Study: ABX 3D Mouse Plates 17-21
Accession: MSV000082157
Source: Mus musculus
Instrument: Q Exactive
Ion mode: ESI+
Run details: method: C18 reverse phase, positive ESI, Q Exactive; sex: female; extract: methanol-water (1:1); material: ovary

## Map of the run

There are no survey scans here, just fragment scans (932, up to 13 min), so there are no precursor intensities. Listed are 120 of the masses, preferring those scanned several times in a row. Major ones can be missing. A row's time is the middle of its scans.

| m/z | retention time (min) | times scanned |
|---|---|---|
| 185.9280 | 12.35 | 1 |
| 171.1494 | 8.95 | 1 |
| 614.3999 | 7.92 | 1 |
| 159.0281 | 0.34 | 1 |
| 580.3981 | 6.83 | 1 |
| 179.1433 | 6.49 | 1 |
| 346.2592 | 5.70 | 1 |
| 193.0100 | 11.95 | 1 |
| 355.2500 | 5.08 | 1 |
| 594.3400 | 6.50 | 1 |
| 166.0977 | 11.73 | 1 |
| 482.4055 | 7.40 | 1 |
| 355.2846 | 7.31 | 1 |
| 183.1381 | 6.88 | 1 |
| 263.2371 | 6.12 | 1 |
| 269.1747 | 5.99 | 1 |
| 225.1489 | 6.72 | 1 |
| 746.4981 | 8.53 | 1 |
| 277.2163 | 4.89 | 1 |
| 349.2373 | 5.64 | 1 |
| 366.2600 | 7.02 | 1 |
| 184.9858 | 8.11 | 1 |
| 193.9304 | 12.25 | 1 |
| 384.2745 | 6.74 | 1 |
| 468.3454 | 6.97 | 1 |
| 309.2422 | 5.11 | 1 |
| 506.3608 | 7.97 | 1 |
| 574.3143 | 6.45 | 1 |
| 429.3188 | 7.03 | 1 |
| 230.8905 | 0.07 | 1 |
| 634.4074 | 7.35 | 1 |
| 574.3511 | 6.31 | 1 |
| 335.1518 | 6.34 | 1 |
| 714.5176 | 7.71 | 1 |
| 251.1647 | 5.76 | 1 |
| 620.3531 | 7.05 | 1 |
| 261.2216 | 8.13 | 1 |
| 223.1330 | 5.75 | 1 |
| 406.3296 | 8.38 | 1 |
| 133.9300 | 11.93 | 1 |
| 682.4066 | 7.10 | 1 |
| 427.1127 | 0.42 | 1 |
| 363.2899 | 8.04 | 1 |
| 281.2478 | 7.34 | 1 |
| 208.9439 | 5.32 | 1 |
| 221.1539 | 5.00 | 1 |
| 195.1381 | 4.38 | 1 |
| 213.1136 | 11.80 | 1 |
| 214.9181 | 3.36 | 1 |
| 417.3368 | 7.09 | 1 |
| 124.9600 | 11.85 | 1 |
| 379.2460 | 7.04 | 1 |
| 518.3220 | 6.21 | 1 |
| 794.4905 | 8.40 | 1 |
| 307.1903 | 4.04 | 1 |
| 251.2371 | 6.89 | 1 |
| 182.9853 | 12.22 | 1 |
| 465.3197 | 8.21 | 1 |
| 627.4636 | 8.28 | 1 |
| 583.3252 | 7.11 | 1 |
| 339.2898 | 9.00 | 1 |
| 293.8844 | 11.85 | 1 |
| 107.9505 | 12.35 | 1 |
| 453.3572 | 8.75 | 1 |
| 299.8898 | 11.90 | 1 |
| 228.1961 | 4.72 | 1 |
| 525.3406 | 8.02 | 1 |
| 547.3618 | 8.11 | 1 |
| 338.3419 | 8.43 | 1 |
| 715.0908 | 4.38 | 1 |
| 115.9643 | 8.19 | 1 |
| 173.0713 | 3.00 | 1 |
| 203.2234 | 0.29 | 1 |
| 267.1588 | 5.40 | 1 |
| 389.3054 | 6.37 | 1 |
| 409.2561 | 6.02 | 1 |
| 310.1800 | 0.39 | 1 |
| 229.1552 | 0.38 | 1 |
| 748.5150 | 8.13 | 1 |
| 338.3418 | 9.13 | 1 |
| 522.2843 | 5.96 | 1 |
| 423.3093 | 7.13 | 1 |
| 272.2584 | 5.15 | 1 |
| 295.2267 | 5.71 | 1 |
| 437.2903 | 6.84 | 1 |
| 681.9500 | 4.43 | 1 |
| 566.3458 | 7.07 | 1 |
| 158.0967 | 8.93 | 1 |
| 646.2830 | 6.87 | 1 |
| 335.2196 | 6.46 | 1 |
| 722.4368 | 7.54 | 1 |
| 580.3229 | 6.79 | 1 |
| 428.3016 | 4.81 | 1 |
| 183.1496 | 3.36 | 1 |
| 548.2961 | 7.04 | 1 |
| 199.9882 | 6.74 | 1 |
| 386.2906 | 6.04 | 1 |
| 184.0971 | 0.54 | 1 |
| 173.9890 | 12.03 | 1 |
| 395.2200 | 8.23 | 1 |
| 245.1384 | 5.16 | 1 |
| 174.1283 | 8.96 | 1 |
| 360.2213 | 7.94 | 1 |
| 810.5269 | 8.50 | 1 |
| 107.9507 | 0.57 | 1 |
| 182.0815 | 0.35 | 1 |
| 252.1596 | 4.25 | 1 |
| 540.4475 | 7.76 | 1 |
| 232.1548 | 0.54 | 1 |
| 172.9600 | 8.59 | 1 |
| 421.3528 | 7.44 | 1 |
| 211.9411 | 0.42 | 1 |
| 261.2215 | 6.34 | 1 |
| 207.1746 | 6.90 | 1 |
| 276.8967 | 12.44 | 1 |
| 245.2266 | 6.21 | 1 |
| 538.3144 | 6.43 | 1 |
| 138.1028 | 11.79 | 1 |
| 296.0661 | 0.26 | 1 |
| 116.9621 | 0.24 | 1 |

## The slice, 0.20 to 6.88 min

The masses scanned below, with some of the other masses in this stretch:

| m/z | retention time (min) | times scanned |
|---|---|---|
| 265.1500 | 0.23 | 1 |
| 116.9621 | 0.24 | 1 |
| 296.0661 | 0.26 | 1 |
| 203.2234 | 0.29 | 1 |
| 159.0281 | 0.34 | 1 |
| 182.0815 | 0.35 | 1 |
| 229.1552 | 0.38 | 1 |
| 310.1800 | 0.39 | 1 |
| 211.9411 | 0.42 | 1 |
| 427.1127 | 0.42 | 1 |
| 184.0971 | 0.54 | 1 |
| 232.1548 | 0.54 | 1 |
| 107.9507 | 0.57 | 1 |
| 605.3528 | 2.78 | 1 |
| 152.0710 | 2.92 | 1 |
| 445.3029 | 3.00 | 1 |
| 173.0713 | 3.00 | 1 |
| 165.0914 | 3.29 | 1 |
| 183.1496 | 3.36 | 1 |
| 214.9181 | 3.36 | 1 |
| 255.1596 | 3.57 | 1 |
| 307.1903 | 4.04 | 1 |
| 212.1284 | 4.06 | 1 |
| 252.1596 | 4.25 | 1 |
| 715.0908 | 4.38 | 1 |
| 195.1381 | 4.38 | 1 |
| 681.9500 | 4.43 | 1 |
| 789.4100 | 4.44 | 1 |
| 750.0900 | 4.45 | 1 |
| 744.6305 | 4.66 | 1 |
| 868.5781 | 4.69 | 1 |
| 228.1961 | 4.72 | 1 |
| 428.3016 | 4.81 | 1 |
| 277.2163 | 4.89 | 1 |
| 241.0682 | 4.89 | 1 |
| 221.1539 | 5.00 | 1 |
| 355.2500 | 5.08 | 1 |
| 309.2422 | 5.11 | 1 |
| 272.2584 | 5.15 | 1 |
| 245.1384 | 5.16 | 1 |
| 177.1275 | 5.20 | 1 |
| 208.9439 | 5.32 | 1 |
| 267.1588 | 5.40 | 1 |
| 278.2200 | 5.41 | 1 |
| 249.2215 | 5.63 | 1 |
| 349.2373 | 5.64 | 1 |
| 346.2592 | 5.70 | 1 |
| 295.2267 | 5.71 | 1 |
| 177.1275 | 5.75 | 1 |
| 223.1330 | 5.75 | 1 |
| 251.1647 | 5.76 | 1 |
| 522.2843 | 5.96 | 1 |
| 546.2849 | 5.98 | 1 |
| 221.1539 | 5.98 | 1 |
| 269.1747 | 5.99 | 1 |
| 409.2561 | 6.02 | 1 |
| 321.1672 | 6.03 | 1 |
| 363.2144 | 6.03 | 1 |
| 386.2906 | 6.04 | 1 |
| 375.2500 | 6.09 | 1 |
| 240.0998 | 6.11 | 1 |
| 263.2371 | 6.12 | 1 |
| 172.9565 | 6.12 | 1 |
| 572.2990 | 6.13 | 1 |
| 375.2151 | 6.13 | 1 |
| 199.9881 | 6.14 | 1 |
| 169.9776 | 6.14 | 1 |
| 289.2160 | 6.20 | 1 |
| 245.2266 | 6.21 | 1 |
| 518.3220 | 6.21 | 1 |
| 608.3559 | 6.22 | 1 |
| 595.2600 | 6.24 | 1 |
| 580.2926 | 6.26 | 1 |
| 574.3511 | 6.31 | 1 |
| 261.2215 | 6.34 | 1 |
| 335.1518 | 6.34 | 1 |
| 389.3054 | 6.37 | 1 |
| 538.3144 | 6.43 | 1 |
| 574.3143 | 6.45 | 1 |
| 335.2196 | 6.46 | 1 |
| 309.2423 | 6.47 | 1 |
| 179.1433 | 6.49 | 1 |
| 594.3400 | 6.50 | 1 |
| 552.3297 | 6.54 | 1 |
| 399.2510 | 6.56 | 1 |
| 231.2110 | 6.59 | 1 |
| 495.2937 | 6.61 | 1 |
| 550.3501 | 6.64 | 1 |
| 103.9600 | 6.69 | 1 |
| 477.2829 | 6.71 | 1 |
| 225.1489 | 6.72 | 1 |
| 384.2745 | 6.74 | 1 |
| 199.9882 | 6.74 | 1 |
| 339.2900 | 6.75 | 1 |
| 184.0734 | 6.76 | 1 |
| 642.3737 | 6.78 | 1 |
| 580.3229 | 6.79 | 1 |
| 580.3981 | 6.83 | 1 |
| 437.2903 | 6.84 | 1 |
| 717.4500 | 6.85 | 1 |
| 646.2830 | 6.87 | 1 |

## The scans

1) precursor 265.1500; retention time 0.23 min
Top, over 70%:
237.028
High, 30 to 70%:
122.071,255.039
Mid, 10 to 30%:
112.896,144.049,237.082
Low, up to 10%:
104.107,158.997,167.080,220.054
Low-mass fragments fit 122.071 C6H8N3+, 104.107 C5H14NO+. No confident formula. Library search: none.

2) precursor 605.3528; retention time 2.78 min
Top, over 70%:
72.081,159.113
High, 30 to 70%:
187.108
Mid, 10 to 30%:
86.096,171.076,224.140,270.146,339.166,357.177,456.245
Ion C26H49N6O10+, likely [M+H]+ of C26H48N6O10; structure open. Confidence 0.77.
Peaks:
  72.081: C4H10N+
  86.096: C5H12N+
  159.113: C7H15N2O2+
  171.076: C7H11N2O3+
  187.108: C8H15N2O3+
  224.140: C11H18N3O2+
  270.146: C12H20N3O4+
  456.245: C20H34N5O7+

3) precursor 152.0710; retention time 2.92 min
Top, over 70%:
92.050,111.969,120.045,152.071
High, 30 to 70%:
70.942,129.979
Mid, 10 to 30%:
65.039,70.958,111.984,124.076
Ion formula probably C8H10NO2+. A better scan would help confirm this.

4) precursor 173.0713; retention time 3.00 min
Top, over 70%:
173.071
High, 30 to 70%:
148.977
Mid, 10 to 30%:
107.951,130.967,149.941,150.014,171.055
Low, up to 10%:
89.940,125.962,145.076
Ion formula probably C10H9N2O+. A better scan would help confirm this.

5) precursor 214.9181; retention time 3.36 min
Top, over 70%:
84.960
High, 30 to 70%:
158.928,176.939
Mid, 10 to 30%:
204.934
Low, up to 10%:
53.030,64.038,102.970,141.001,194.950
Reads as inorganic or metal-containing ion. Confidence 0.80.

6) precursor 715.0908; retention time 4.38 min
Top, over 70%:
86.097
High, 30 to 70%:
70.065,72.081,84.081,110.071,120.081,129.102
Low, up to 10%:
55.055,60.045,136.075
Low-mass fragments fit 129.102 C6H13N2O+, 120.081 C8H10N+, 110.071 C5H8N3+, 86.097 C5H12N+, 84.081 C5H10N+, 72.081 C4H10N+, 70.065 C4H8N+, 60.045 C2H6NO+, 55.055 C4H7+. Possible markers: 120.081 (phenylalanine immonium), 110.071 (histidine immonium), 86.097 (leucine or isoleucine immonium). No confident formula. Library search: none.

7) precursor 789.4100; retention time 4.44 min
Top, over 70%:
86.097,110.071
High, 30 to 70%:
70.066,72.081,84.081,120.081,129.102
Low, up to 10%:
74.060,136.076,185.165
Low-mass fragments fit 136.076 C8H10NO+, 129.102 C6H13N2O+, 120.081 C8H10N+, 110.071 C5H8N3+, 86.097 C5H12N+, 84.081 C5H10N+, 74.060 C3H8NO+, 72.081 C4H10N+, 70.066 C4H8N+. Possible markers: 120.081 (phenylalanine immonium), 110.071 (histidine immonium), 86.097 (leucine or isoleucine immonium). No confident formula. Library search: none.

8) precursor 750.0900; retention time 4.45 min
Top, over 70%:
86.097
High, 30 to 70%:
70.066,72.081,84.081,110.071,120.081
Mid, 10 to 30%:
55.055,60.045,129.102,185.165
Low-mass fragments fit 129.102 C6H13N2O+, 120.081 C8H10N+, 110.071 C5H8N3+, 86.097 C5H12N+, 84.081 C5H10N+, 72.081 C4H10N+, 70.066 C4H8N+, 60.045 C2H6NO+, 55.055 C4H7+. Possible markers: 120.081 (phenylalanine immonium), 110.071 (histidine immonium), 86.097 (leucine or isoleucine immonium). No confident formula. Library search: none.

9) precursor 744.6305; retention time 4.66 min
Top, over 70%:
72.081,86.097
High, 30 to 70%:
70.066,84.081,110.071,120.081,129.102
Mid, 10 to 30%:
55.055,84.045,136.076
Low-mass fragments fit 136.076 C8H10NO+, 129.102 C6H13N2O+, 120.081 C8H10N+, 110.071 C5H8N3+, 86.097 C5H12N+, 84.081 C5H10N+, 84.045 C4H6NO+, 72.081 C4H10N+, 70.066 C4H8N+, 55.055 C4H7+. Possible markers: 136.076 (tyrosine immonium), 120.081 (phenylalanine immonium), 110.071 (histidine immonium). No confident formula. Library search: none.

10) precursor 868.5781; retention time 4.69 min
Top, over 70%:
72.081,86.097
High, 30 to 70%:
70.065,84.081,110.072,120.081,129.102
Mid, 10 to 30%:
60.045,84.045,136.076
Low-mass fragments fit 136.076 C8H10NO+, 129.102 C6H13N2O+, 120.081 C8H10N+, 110.072 C5H8N3+, 86.097 C5H12N+, 84.081 C5H10N+, 84.045 C4H6NO+, 72.081 C4H10N+, 70.065 C4H8N+, 60.045 C2H6NO+. Possible markers: 120.081 (phenylalanine immonium), 110.072 (histidine immonium), 86.097 (leucine or isoleucine immonium). No confident formula. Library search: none.

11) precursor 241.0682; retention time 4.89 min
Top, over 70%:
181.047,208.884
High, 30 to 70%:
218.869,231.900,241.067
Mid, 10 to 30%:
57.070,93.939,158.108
Tentatively triacetin, CC(=O)OCC(COC(C)=O)OC(C)=O (C9H14O6, [M+Na]+).

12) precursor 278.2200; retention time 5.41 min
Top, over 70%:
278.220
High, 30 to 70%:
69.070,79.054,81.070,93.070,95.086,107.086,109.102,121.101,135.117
A weak lead: FA 18:3;O, C18H30O3, [M+H-H2O]+. What was isolated is the M+1 isotope of that ion. Confidence 0.66.

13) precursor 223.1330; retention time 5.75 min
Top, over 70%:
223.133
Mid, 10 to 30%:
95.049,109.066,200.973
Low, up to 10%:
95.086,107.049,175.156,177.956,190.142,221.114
Ion C13H19O3+, likely [M+H]+ of C13H18O3; structure open. Confidence 0.75.
Possible structures for C13H18O3 [M+H]+ (probability):
  orziloben, CCCCCOc1cccc(C(=O)O)c1C: 27%
  4-[(4-methoxyphenyl)methoxy]-2-methylbut-2-en-1-ol, COc1ccc(COCC=C(C)CO)cc1: 4%
  none of these: 69%
Peaks:
  95.049: C6H7O+
  95.086: C7H11+
  107.049: C7H7O+
  109.066: C7H9O+
  223.133: precursor

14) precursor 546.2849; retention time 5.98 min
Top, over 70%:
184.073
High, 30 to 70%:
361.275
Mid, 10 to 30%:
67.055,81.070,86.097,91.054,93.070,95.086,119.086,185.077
A weak lead: LPS 20:4, C26H44NO9P, [M+H]+. Confidence 0.64.
Peaks:
  67.055: C5H7+
  81.070: C6H9+
  86.097: C5H12N+
  91.054: C7H7+
  93.070: C7H9+
  95.086: C7H11+
  119.086: C9H11+
  184.073: C5H15NO4P+
  361.275: C23H37O3+

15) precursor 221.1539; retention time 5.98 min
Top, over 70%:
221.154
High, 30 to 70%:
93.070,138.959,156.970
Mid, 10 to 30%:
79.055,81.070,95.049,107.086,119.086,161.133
Ion formula C14H21O2+; adduct and structure open. Confidence 1.00.
Peaks:
  79.055: C6H7+
  81.070: C6H9+
  93.070: C7H9+
  95.049: C6H7O+
  107.086: C8H11+
  119.086: C9H11+
  161.133: C12H17+
  221.154: precursor

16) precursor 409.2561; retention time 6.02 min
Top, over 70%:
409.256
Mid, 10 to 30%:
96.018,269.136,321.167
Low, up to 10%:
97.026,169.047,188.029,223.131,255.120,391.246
Ion C21H38NaO6+, likely [M+Na]+ of C21H38O6; structure open. Confidence 0.76.
Peaks:
  97.026: C3H6NaO2+
  169.047: C6H10NaO4+
  223.131: C11H20NaO3+
  255.120: C11H20NaO5+
  269.136: C12H22NaO5+
  321.167: C16H26NaO5+
  391.246: C21H36NaO5+
  409.256: precursor

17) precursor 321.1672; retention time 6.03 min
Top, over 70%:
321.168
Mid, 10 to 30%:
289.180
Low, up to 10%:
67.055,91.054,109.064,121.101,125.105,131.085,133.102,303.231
Ion formula probably C16H26NaO5+.

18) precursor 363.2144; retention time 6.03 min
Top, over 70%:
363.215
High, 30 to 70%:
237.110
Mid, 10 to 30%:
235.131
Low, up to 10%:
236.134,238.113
Ion C19H32NaO5+, likely [M+Na]+ of C19H32O5; structure open. Confidence 0.86.
Peaks:
  235.131: C12H20NaO3+
  237.110: C11H18NaO4+
  363.215: precursor

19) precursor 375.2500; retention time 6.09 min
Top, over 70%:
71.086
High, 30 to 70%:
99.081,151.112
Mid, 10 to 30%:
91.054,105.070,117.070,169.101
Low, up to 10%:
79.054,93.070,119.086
Ion formula probably C21H36NaO4+. Another ion of the same compound would help confirm this. Confidence 0.66.
Peaks:
  71.086: C5H11+
  79.054: C6H7+
  91.054: C7H7+
  93.070: C7H9+
  99.081: C6H11O+
  105.070: C8H9+
  117.070: C9H9+
  119.086: C9H11+
  151.112: C10H15O+
  169.101: C13H13+

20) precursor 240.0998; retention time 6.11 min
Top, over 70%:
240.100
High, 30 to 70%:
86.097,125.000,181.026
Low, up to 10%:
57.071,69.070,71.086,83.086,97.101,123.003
[M]+ of C8H19NO5P; a weak lead is C[N+](C)(C)CCOP(=O)(O)OCCC=O or something close to it. Confidence 0.50.
Peaks:
  57.071: C4H9+
  69.070: C5H9+
  83.086: C6H11+
  86.097: C5H12N+
  97.101: C7H13+
  125.000: C2H6O4P+
  181.026: C5H10O5P+
  240.100: precursor

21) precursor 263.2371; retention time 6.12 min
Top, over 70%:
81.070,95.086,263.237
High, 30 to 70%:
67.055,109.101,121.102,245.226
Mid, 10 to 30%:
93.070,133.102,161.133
Ion formula C18H31O+; adduct and structure open. Confidence 1.00.
Peaks:
  67.055: C5H7+
  81.070: C6H9+
  93.070: C7H9+
  95.086: C7H11+
  109.101: C8H13+
  121.102: C9H13+
  133.102: C10H13+
  161.133: C12H17+
  245.226: C18H29+
  263.237: precursor

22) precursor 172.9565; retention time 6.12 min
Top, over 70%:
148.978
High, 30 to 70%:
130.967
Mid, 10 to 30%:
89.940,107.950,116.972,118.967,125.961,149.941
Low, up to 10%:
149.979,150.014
Reads as inorganic or metal-containing ion. Confidence 0.80.

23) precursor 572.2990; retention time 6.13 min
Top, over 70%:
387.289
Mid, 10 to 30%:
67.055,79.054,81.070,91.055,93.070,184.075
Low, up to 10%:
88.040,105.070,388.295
A weak lead: LPS 22:5, C28H46NO9P, [M+H]+. Confidence 0.59.
Peaks:
  67.055: C5H7+
  79.054: C6H7+
  81.070: C6H9+
  88.040: C3H6NO2+
  91.055: C7H7+
  93.070: C7H9+
  105.070: C8H9+
  184.075: C5H15NO4P+
  387.289: C25H39O3+

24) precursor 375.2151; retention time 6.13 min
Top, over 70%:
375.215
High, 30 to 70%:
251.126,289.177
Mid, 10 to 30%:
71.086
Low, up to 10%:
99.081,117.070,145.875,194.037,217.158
Ion formula probably C20H32NaO5+. Confidence 0.61.
Peaks:
  71.086: C5H11+
  99.081: C6H11O+
  117.070: C9H9+
  217.158: C15H21O+
  251.126: C12H20NaO4+
  289.177: C16H26NaO3+
  375.215: precursor

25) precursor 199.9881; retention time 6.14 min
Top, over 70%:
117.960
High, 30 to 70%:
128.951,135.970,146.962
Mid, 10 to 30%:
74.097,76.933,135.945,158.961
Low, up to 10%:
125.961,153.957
Reads as inorganic or metal-containing ion. Confidence 0.80.

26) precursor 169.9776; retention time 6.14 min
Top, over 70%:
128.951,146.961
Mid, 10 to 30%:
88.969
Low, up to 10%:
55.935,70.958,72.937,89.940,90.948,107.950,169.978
Reads as inorganic or metal-containing ion. Confidence 0.80.

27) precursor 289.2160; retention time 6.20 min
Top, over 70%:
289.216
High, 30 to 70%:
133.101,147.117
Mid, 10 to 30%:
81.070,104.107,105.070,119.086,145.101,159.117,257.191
Ion formula probably C19H29O2+. Confidence 0.75.
Peaks:
  81.070: C6H9+
  105.070: C8H9+
  119.086: C9H11+
  133.101: C10H13+
  145.101: C11H13+
  147.117: C11H15+
  159.117: C12H15+
  257.191: C18H25O+
  289.216: precursor

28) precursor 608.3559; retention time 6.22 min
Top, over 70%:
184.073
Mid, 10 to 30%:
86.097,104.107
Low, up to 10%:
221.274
Ion formula probably C27H56NNaO10P+. Another ion of the same compound would help confirm this. Confidence 0.59.
Peaks:
  86.097: C5H12N+
  104.107: C5H14NO+

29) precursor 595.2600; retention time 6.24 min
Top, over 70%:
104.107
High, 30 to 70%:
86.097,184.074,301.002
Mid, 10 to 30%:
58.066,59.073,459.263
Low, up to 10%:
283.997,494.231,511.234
Low-mass fragments fit 104.107 C5H14NO+, 86.097 C5H12N+, 58.066 C3H8N+. Possible markers: 104.107 (choline). No confident formula. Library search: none.

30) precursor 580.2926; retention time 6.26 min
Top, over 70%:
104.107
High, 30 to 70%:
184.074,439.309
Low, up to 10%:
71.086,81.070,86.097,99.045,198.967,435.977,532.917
Low-mass fragments fit 104.107 C5H14NO+, 99.045 C5H7O2+, 86.097 C5H12N+, 81.070 C6H9+. Possible markers: 104.107 (choline). Formula candidates: C28H47NNaO8S+ 0.15. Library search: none.

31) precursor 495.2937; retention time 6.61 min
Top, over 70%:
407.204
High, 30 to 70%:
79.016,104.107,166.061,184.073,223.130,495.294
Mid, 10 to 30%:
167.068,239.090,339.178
Low-mass fragments fit 104.107 C5H14NO+. Possible markers: 104.107 (choline). No confident formula. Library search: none.

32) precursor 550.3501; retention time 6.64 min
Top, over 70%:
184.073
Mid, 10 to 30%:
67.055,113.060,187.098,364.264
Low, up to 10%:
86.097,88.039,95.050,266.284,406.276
Low-mass fragments fit 113.060 C6H9O2+, 95.050 C6H7O+, 88.039 C3H6NO2+, 86.097 C5H12N+, 67.055 C5H7+. No confident formula. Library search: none.

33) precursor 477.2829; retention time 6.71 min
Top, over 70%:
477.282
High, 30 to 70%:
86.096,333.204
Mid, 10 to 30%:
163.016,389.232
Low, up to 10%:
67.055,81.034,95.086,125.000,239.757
Low-mass fragments fit 95.086 C7H11+, 86.096 C5H12N+, 81.034 C5H5O+. Possible markers: 86.096 (leucine or isoleucine immonium). No confident formula. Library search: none.

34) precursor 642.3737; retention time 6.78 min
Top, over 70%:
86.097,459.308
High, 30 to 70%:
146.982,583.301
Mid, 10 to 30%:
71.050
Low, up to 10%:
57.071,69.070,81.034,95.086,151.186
Ion formula probably C31H58NNaO9P+.
Peaks:
  57.071: C4H9+
  69.070: C5H9+
  71.050: C4H7O+
  81.034: C5H5O+
  86.097: C5H12N+
  95.086: C7H11+
  146.982: C2H5NaO4P+
  583.301: C28H49NaO9P+

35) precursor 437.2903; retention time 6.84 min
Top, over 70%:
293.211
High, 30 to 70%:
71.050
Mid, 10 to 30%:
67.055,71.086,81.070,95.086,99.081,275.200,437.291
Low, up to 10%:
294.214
Formula candidates: C25H41O6+ 0.85. Under C25H41O6+: assigned ions: 293.211 C18H29O3+, 275.200 C18H27O2+, 99.081 C6H11O+, 95.086 C7H11+, 81.070 C6H9+, 71.086 C5H11+, 71.050 C4H7O+, 67.055 C5H7+. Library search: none.

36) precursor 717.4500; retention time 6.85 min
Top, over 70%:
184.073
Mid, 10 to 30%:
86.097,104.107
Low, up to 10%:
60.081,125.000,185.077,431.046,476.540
Low-mass fragments fit 104.107 C5H14NO+, 86.097 C5H12N+. No confident formula. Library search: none.

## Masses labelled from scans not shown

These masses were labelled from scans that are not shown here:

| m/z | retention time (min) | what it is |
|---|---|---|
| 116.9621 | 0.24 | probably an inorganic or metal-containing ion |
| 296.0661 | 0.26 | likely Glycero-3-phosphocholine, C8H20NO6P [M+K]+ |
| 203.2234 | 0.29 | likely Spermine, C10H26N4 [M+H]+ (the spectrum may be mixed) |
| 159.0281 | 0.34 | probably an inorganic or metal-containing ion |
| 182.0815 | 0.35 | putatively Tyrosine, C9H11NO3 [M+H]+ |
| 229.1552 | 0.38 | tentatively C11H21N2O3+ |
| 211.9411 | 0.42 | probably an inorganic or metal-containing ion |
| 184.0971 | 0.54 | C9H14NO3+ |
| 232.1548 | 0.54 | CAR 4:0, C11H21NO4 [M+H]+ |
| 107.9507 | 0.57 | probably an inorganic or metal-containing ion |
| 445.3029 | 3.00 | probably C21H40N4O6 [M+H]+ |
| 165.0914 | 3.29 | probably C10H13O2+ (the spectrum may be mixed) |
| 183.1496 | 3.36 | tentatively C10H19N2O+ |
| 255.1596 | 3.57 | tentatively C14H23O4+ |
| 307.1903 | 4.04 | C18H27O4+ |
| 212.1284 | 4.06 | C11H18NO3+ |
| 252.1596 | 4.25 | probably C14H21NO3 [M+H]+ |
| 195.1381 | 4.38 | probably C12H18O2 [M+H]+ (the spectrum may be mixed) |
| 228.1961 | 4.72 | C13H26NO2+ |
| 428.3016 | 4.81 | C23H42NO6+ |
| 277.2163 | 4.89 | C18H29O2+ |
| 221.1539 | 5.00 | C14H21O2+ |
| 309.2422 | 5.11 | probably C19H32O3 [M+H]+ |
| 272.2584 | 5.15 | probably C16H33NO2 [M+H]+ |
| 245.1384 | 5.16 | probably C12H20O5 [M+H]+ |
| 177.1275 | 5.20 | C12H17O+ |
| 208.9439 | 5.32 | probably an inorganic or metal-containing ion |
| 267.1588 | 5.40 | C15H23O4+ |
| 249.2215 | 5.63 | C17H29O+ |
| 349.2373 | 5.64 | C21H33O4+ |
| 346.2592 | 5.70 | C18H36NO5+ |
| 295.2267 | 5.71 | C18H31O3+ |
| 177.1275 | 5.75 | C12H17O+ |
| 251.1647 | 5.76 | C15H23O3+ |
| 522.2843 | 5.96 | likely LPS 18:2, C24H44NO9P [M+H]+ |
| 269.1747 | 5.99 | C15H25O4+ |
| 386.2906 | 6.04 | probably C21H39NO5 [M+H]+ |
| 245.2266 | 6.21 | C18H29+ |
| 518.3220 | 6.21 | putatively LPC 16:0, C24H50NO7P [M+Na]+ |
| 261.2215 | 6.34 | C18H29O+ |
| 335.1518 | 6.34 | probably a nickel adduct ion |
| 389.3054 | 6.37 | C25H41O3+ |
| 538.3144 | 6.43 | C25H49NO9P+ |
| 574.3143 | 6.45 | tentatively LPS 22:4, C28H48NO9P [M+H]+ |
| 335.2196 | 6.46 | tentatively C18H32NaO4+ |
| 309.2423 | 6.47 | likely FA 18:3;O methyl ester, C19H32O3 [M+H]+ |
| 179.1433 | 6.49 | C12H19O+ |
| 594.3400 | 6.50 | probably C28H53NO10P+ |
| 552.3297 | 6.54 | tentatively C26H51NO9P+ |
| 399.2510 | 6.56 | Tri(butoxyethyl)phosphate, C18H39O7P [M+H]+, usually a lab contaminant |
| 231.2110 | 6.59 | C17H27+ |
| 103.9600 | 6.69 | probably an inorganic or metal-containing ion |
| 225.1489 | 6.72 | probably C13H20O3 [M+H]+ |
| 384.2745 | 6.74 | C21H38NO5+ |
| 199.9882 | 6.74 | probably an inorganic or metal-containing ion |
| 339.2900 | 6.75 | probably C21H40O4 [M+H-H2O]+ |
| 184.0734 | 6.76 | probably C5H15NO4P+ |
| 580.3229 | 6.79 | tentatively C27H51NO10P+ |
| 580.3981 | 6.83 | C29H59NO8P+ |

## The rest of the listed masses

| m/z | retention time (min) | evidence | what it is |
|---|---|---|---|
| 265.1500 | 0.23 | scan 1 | unassigned |
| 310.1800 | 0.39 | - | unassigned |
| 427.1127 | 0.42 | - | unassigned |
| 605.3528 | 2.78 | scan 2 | probably C26H48N6O10 [M+H]+ |
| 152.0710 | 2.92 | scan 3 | tentatively C8H10NO2+ |
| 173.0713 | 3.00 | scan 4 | tentatively C10H9N2O+ |
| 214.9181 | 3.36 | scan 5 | probably an inorganic or metal-containing ion |
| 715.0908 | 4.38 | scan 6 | unassigned |
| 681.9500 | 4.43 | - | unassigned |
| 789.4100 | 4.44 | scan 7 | unassigned |
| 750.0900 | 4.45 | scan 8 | unassigned |
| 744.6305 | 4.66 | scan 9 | unassigned |
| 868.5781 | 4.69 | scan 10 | unassigned |
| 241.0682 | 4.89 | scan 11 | tentatively triacetin, C9H14O6 [M+Na]+ |
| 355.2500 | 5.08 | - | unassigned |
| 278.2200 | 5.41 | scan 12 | perhaps an isotope peak of C18H29O2+ |
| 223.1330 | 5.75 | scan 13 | probably C13H18O3 [M+H]+ |
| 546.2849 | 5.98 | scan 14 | tentatively LPS 20:4, C26H44NO9P [M+H]+ |
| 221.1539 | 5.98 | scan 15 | C14H21O2+ |
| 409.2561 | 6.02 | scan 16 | probably C21H38O6 [M+Na]+ |
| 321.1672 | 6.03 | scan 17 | tentatively C16H26NaO5+ |
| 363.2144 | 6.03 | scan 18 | probably C19H32O5 [M+Na]+ |
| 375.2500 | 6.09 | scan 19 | tentatively C21H36NaO4+ |
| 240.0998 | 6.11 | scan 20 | tentatively C[N+](C)(C)CCOP(=O)(O)OCCC=O or an isomer, C8H19NO5P [M]+ |
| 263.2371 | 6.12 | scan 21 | C18H31O+ |
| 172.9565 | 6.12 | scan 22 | probably an inorganic or metal-containing ion |
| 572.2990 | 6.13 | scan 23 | tentatively LPS 22:5, C28H46NO9P [M+H]+ |
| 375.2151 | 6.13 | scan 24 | tentatively C20H32NaO5+ |
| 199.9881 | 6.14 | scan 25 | probably an inorganic or metal-containing ion |
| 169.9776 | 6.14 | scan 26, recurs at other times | probably an inorganic or metal-containing ion (perhaps background, or a peak's tail) |
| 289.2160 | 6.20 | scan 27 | tentatively C19H29O2+ |
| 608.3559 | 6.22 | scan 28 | tentatively C27H56NNaO10P+ |
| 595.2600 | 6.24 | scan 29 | unassigned |
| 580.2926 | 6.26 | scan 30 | unassigned |
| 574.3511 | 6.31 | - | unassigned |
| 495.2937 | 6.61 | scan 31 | unassigned |
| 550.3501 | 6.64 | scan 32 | unassigned |
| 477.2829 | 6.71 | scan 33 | unassigned |
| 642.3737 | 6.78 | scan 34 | tentatively C31H58NNaO9P+ |
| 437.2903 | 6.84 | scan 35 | unassigned |
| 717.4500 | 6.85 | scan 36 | unassigned |
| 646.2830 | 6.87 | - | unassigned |